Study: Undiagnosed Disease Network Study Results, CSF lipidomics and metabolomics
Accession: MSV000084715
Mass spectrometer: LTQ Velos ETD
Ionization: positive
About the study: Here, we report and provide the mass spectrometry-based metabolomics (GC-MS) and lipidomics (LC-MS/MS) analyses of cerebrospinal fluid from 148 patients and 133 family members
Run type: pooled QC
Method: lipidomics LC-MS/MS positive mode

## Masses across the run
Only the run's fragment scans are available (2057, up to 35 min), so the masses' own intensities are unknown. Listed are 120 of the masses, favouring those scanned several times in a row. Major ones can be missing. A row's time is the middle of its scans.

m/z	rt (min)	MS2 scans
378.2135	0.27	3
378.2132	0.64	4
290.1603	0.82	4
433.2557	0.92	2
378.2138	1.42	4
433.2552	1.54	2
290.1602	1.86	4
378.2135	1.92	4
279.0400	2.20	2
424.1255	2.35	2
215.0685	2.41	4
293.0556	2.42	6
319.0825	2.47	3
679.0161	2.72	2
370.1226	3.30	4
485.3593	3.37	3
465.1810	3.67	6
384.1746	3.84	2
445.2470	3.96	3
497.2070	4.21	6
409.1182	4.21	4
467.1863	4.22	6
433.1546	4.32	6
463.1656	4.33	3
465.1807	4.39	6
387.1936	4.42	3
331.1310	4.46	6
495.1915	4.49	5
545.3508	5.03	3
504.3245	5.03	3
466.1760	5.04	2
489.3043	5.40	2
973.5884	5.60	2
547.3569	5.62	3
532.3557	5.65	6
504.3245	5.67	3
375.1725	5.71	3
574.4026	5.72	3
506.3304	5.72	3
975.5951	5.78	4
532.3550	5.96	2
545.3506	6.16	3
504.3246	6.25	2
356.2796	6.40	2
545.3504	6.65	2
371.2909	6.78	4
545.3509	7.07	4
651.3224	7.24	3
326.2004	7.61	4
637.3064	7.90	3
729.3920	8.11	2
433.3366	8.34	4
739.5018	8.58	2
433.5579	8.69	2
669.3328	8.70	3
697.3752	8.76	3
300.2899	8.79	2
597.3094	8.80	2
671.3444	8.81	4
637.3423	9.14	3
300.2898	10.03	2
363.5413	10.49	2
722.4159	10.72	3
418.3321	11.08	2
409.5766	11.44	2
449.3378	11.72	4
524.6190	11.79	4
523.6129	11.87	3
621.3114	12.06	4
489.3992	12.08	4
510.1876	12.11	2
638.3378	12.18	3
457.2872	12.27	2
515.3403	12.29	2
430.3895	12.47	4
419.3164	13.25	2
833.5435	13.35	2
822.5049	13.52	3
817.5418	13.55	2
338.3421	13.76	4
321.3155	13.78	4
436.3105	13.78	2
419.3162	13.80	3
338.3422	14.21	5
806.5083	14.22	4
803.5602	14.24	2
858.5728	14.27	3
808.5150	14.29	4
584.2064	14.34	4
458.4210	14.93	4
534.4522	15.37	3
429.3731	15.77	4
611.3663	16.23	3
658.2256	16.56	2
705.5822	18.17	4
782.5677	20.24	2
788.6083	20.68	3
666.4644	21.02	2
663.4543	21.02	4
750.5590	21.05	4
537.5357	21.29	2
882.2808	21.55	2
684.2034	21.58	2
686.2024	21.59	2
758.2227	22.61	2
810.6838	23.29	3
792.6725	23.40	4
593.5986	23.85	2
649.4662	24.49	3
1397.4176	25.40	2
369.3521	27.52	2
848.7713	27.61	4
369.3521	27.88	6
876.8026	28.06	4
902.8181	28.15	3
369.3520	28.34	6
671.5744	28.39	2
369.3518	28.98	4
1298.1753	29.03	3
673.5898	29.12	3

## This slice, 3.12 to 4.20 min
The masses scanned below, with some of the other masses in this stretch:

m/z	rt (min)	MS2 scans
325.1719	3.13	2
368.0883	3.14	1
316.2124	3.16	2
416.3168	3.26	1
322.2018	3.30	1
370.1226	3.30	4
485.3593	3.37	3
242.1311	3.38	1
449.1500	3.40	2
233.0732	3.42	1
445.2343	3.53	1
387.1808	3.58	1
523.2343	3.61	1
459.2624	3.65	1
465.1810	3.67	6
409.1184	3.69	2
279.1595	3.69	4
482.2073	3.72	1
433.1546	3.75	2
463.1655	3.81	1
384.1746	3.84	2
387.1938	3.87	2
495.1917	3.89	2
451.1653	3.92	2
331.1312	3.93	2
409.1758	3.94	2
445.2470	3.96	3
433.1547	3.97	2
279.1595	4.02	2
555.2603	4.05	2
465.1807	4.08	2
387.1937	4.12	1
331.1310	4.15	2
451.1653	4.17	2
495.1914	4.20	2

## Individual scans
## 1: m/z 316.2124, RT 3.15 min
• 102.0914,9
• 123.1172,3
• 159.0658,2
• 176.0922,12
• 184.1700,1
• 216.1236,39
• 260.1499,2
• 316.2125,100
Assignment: [M+H]+ of C16H29NO5; best candidate, uncertain: COC(=O)CCC(=O)OCCN1C(C)(C)CC(O)CC1(C)C. Estimated probability 0.64.
Annotated peaks: 102.0914 C5H12NO+; 123.1172 C9H15+ (C7H15NO5 lost); 159.0658 C7H11O4+ (C9H19NO lost); 176.0922 C7H14NO4+ (C9H16O lost); 216.1236 C10H18NO4+ (C6H12O lost); 260.1499 C12H22NO5+ (C4H8 lost); 316.2125 C16H30NO5+ precursor
Possible structures for C16H29NO5 [M+H]+ (probability): COC(=O)CCC(=O)OCCN1C(C)(C)CC(O)CC1(C)C 64%; C=C(CC(=O)OC)OOCCN1C(C)(C)CC(O)CC1(C)C 6%; COC(=O)CCC(=O)OCCN1C(C)(C)CCC(O)C1(C)C 3%; something else 27%

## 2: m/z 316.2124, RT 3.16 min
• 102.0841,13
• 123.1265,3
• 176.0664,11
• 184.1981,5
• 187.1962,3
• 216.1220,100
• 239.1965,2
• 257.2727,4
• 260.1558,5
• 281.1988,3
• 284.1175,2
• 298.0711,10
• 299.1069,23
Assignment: Ion formula C16H30NO5+; adduct and structure open. This scan alone may not settle the call.

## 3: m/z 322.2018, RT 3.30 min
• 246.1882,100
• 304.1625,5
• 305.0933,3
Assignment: Ion formula probably C18H28NO4+. Much of the strong signal is not assigned to this ion.

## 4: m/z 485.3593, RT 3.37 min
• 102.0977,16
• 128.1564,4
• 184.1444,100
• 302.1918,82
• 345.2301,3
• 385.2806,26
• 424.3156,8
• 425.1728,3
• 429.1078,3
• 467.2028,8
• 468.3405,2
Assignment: Ion formula probably C26H49N2O6+. This scan alone may not settle the call.

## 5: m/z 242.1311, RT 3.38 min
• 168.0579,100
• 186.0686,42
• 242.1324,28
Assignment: [M+H]+ of C13H20ClNO, probably threo-Dihydrobupropion, CC(NC(C)(C)C)C(O)c1cccc(Cl)c1. Estimated probability 0.78. Class: Benzene and substituted derivatives.
Annotated peaks: 168.0579 C9H11ClN+ (C4H10O lost); 186.0686 C9H13ClNO+ (*NC(C)C(O)c1cccc(Cl)c1); 242.1324 C13H21ClNO+ precursor
Possible structures for C13H20ClNO [M+H]+ (probability): threo-Dihydrobupropion, CC(NC(C)(C)C)C(O)c1cccc(Cl)c1 78%; something else 22%

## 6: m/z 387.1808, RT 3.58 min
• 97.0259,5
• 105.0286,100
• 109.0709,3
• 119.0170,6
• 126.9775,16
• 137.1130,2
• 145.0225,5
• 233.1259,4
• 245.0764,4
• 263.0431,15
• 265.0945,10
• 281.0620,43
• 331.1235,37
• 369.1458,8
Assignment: Ion formula probably C22H27O6+. This scan alone may not settle the call. Much of the strong signal is not assigned to this ion.

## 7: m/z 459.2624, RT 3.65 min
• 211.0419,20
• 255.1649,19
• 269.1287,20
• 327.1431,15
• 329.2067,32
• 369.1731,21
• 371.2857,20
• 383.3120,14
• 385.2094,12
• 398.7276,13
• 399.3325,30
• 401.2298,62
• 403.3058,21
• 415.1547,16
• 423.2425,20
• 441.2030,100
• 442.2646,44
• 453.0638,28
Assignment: Mass differences fit 2 H2O to 423.2425.

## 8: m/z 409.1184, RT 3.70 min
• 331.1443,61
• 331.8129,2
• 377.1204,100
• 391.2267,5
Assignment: Reads as metal adduct ion. This scan alone may not settle the call. Estimated probability 0.79.

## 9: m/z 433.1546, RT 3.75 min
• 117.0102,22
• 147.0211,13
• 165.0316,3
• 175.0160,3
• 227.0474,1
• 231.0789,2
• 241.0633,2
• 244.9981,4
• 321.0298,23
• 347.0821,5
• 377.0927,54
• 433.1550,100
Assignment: Ion formula probably C19H31O7P2+. Estimated probability 0.54.
Annotated peaks: 147.0211 C5H8O3P+; 165.0316 C5H10O4P+; 175.0160 C6H8O4P+; 244.9981 C5H11O7P2+ (C14H20 lost); 321.0298 C11H15O7P2+ (C8H16 lost); 347.0821 C14H21O6P2+ (C5H10O lost); 377.0927 C15H23O7P2+ (C4H8 lost); 433.1550 C19H31O7P2+ precursor
Possible structures for C19H30O7P2 [M+H]+ (probability): CC(C)(C)c1ccc(OP2(=O)OCC3(COP(=O)(O)C3)CO2)c(C(C)(C)C)c1 (in silico) 16%; something else 84%

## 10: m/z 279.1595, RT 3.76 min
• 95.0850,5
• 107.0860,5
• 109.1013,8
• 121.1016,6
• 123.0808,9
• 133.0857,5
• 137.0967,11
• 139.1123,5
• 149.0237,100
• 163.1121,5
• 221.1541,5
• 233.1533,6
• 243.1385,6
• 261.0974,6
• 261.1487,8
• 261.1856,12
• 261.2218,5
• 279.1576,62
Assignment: Likely formula C16H22O4 ([M+H]+, ion C16H23O4+). Estimated probability 1.00. Class: Benzene and substituted derivatives.
Annotated peaks: 95.0850 C7H11+ (C9H12O4 lost); 107.0860 C8H11+ (C8H12O4 lost); 109.1013 C8H13+ (C8H10O4 lost); 121.1016 C9H13+ (C7H10O4 lost); 123.0808 C8H11O+ (C8H12O3 lost); 137.0967 C9H13O+ (C7H10O3 lost); 139.1123 C9H15O+ (C7H8O3 lost); 149.0237 C8H5O3+ (C8H18O lost); 163.1121 C11H15O+ (C5H8O3 lost); 221.1541 C14H21O2+ (C2H2O2 lost); 233.1533 C15H21O2+ (CH2O2 lost); 243.1385 C16H19O2+ (2 H2O lost); 261.1487 C16H21O3+ (H2O lost); 279.1576 C16H23O4+ precursor

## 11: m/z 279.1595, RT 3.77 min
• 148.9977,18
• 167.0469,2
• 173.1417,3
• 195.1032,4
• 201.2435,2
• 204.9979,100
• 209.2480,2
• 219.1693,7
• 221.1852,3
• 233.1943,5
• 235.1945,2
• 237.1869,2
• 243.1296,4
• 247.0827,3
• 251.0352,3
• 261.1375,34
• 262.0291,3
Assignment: Ion formula C16H23O4+; adduct and structure open. This scan alone may not settle the call. Much of the strong signal is not assigned to this ion.

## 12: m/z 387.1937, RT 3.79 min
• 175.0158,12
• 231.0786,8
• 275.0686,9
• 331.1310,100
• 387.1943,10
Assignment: Ranked ion formulas (unconfirmed): C19H32O6P+ 0.60; C24H28NaO3+ 0.09. If C19H32O6P+: peaks explained: 331.1310 C15H24O6P+, 275.0686 C11H16O6P+, 231.0786 C10H16O4P+, 175.0158 C6H8O4P+. Mass differences fit C4H8 to 331.1310.

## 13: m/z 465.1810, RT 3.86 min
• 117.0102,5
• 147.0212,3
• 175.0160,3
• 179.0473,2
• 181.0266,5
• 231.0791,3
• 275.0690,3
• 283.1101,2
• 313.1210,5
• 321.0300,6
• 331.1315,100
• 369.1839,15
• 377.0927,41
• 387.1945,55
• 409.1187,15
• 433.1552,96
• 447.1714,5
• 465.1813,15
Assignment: Ranked ion formulas (unconfirmed): C20H35O8P2+ 0.80. Top candidate: [M+H]+ of C20H34O8P2. If C20H35O8P2+: assigned product ions: 447.1714 C20H33O7P2+, 433.1552 C19H31O7P2+, 409.1187 C16H27O8P2+, 377.0927 C15H23O7P2+, 369.1839 C19H30O5P+, 321.0300 C11H15O7P2+, 313.1210 C15H22O5P+, 181.0266 C5H10O5P+. Mass differences fit CH4O to 433.1552, C4H8 to 409.1187.

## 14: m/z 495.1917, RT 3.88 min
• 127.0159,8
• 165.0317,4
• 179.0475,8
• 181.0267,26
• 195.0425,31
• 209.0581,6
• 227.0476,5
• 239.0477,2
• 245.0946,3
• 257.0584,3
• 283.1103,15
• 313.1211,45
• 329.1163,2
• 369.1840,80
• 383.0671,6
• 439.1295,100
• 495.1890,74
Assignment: Ranked ion formulas (unconfirmed): C21H37O9P2+ 0.84. Top candidate: [M+H]+ of C21H36O9P2. If C21H37O9P2+: peaks explained: 439.1295 C17H29O9P2+, 383.0671 C13H21O9P2+, 369.1840 C19H30O5P+, 313.1211 C15H22O5P+, 283.1103 C14H20O4P+, 227.0476 C10H12O4P+, 209.0581 C7H14O5P+, 195.0425 C6H12O5P+, 181.0267 C5H10O5P+, 179.0475 C6H12O4P+, 127.0159 C2H8O4P+. Mass differences fit C4H8 to 439.1295.

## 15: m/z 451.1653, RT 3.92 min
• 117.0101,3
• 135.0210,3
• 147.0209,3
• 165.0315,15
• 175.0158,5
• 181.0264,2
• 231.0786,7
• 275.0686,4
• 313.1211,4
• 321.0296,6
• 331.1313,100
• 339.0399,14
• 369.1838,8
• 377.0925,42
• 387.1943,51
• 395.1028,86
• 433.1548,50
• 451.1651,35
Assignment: Ranked ion formulas (unconfirmed): C19H33O8P2+ 0.77; C24H29NaO5P+ 0.09. Top candidate: [M+H]+ of C19H32O8P2. If C19H33O8P2+: fragments: 433.1548 C19H31O7P2+, 395.1028 C15H25O8P2+, 377.0925 C15H23O7P2+, 369.1838 C19H30O5P+, 339.0399 C11H17O8P2+, 321.0296 C11H15O7P2+, 313.1211 C15H22O5P+, 231.0786 C10H16O4P+, 175.0158 C6H8O4P+, 165.0315 C5H10O4P+. Mass differences fit H2O to 433.1548, C4H8 to 395.1028.

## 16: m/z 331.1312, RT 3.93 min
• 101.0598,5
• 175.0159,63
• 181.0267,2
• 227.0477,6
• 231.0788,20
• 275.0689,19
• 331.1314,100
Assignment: Ion formula probably C15H24O6P+. Estimated probability 0.50.
Annotated peaks: 101.0598 C5H9O2+; 175.0159 C6H8O4P+ (C9H16O2 lost); 227.0477 C10H12O4P+ (C5H12O2 lost); 231.0788 C10H16O4P+ (C5H8O2 lost); 275.0689 C11H16O6P+ (C4H8 lost); 331.1314 C15H24O6P+ precursor
Possible structures for C15H23O6P [M+H]+ (probability): CCCCOP(=O)(OCC1(CO)COC1)Oc1ccccc1 (in silico) 15%; something else 85%

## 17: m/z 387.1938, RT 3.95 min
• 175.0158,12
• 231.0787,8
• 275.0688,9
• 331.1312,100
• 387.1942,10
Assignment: Ranked ion formulas (unconfirmed): C19H32O6P+ 0.58. If C19H32O6P+: fragments: 331.1312 C15H24O6P+, 275.0688 C11H16O6P+, 231.0787 C10H16O4P+, 175.0158 C6H8O4P+. Mass differences fit C4H8 to 331.1312.

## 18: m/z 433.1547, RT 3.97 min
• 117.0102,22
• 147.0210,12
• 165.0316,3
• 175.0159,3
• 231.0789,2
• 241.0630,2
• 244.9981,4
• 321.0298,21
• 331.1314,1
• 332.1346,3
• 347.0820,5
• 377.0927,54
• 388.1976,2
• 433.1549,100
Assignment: Ion formula probably C19H31O7P2+. Estimated probability 0.54.
Annotated peaks: 147.0210 C5H8O3P+; 165.0316 C5H10O4P+; 175.0159 C6H8O4P+; 244.9981 C5H11O7P2+ (C14H20 lost); 321.0298 C11H15O7P2+ (C8H16 lost); 347.0820 C14H21O6P2+ (C5H10O lost); 377.0927 C15H23O7P2+ (C4H8 lost); 433.1549 C19H31O7P2+ precursor
Possible structures for C19H30O7P2 [M+H]+ (probability): CC(C)(C)c1ccc(OP2(=O)OCC3(COP(=O)(O)C3)CO2)c(C(C)(C)C)c1 (in silico) 16%; something else 84%

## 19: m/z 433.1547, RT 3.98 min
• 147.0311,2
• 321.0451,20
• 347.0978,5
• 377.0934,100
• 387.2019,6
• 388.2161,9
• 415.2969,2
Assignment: Ranked ion formulas (unconfirmed): C20H25N4O5S+ 0.26. Mass differences fit C4H8 to 377.0934.

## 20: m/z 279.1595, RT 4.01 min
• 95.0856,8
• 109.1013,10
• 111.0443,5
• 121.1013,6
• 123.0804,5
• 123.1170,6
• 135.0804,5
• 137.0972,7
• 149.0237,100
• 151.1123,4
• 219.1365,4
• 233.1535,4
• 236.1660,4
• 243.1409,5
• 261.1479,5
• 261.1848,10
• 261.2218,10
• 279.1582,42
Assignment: Likely formula C16H22O4 ([M+H]+, ion C16H23O4+). Estimated probability 1.00.
Annotated peaks: 95.0856 C7H11+ (C9H12O4 lost); 109.1013 C8H13+ (C8H10O4 lost); 111.0443 C6H7O2+ (C10H16O2 lost); 121.1013 C9H13+ (C7H10O4 lost); 123.0804 C8H11O+ (C8H12O3 lost); 123.1170 C9H15+ (C7H8O4 lost); 135.0804 C9H11O+ (C7H12O3 lost); 137.0972 C9H13O+ (C7H10O3 lost); 149.0237 C8H5O3+ (C8H18O lost); 151.1123 C10H15O+ (C6H8O3 lost); 279.1582 C16H23O4+ precursor
Possible structures for C16H22O4 [M+H]+ (probability): Dibutyl phthalate, CCCCOC(=O)c1ccccc1C(=O)OCCCC 28%; Diisobutyl phthalate, CC(C)COC(=O)c1ccccc1C(=O)OCC(C)C 7%; Octyl hydrogen phthalate, CCCCCCCCOC(=O)c1ccccc1C(=O)O 6%; MEHP, CCCCC(CC)COC(=O)c1ccccc1C(=O)O 4%; something else 55%

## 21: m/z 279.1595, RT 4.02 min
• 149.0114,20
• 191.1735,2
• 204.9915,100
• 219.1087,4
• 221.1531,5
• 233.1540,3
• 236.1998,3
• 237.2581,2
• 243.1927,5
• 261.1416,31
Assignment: Ion formula probably C16H23O4+. Much of the strong signal is not assigned to this ion.

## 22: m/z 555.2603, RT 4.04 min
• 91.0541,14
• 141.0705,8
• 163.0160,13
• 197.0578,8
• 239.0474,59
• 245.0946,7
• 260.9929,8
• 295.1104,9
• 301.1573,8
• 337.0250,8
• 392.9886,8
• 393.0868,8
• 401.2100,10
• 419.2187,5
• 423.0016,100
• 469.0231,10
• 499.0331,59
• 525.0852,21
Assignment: Low-mass fragments fit 141.0705 C11H9+, 91.0541 C7H7+.

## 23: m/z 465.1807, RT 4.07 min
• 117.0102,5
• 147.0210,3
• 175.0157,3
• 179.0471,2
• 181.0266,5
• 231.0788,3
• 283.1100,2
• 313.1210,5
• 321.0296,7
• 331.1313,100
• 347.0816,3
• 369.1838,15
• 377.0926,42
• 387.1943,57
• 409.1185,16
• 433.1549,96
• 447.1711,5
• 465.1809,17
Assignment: Ranked ion formulas (unconfirmed): C20H35O8P2+ 0.81. Top candidate: [M+H]+ of C20H34O8P2. If C20H35O8P2+: assigned ions: 447.1711 C20H33O7P2+, 433.1549 C19H31O7P2+, 409.1185 C16H27O8P2+, 377.0926 C15H23O7P2+, 369.1838 C19H30O5P+, 321.0296 C11H15O7P2+, 313.1210 C15H22O5P+, 181.0266 C5H10O5P+. Mass differences fit CH4O to 433.1549, C4H8 to 409.1185.

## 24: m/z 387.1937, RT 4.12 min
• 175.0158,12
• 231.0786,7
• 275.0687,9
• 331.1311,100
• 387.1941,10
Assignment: Ranked ion formulas (unconfirmed): C19H32O6P+ 0.60; C24H28NaO3+ 0.09. If C19H32O6P+: assigned product ions: 331.1311 C15H24O6P+, 275.0687 C11H16O6P+, 231.0786 C10H16O4P+, 175.0158 C6H8O4P+. Mass differences fit C4H8 to 331.1311.

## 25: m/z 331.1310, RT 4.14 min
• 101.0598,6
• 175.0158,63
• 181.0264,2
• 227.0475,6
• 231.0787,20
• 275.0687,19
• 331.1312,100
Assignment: Ion formula probably C15H24O6P+. Estimated probability 0.50.
Annotated peaks: 101.0598 C5H9O2+; 175.0158 C6H8O4P+ (C9H16O2 lost); 227.0475 C10H12O4P+ (C5H12O2 lost); 231.0787 C10H16O4P+ (C5H8O2 lost); 275.0687 C11H16O6P+ (C4H8 lost); 331.1312 C15H24O6P+ precursor
Possible structures for C15H23O6P [M+H]+ (probability): CCCCOP(=O)(OCC1(CO)COC1)Oc1ccccc1 (in silico) 15%; something else 85%

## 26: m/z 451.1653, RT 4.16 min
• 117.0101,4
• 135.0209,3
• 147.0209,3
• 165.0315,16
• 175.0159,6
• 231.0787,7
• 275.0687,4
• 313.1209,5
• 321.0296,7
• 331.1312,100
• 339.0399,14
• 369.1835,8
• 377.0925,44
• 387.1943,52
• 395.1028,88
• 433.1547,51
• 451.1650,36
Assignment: Ranked ion formulas (unconfirmed): C19H33O8P2+ 0.80; C24H29NaO5P+ 0.12. Top candidate: [M+H]+ of C19H32O8P2. If C19H33O8P2+: fragment formulas: 433.1547 C19H31O7P2+, 395.1028 C15H25O8P2+, 377.0925 C15H23O7P2+, 369.1835 C19H30O5P+, 339.0399 C11H17O8P2+, 321.0296 C11H15O7P2+, 313.1209 C15H22O5P+, 231.0787 C10H16O4P+, 175.0159 C6H8O4P+, 165.0315 C5H10O4P+. Mass differences fit H2O to 433.1547, C4H8 to 395.1028.

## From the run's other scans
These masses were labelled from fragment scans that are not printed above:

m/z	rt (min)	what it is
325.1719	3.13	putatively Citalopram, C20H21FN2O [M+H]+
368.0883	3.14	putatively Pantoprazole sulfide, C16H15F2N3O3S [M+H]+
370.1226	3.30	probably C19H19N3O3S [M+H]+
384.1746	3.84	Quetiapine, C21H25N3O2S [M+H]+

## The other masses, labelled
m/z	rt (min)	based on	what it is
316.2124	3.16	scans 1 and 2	tentatively COC(=O)CCC(=O)OCCN1C(C)(C)CC(O)CC1(C)C, C16H29NO5 [M+H]+, usually a lab contaminant
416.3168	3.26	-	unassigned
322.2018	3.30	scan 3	tentatively C18H28NO4+ (the spectrum may be mixed)
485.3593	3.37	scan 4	tentatively C26H49N2O6+
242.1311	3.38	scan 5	likely threo-Dihydrobupropion, C13H20ClNO [M+H]+
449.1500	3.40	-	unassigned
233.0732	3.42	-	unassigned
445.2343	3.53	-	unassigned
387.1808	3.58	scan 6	tentatively C22H27O6+ (the spectrum may be mixed)
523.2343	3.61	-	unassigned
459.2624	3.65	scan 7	unassigned
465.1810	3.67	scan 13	unassigned
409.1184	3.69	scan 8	probably a metal adduct ion
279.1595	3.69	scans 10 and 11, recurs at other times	probably C16H22O4 [M+H]+ (perhaps background, or a peak's tail)
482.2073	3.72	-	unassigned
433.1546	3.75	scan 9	tentatively C19H31O7P2+
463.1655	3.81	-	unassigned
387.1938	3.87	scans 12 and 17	unassigned
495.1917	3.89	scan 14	unassigned
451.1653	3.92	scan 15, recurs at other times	unassigned (perhaps background, or a peak's tail)
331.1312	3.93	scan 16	tentatively C15H24O6P+
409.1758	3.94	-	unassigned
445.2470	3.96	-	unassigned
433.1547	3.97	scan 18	tentatively C19H31O7P2+
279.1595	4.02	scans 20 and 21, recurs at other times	probably C16H22O4 [M+H]+ (perhaps background, or a peak's tail)
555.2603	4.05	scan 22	unassigned
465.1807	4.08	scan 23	unassigned
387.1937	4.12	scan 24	unassigned
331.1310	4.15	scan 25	tentatively C15H24O6P+
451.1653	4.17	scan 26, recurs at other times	unassigned (perhaps background, or a peak's tail)
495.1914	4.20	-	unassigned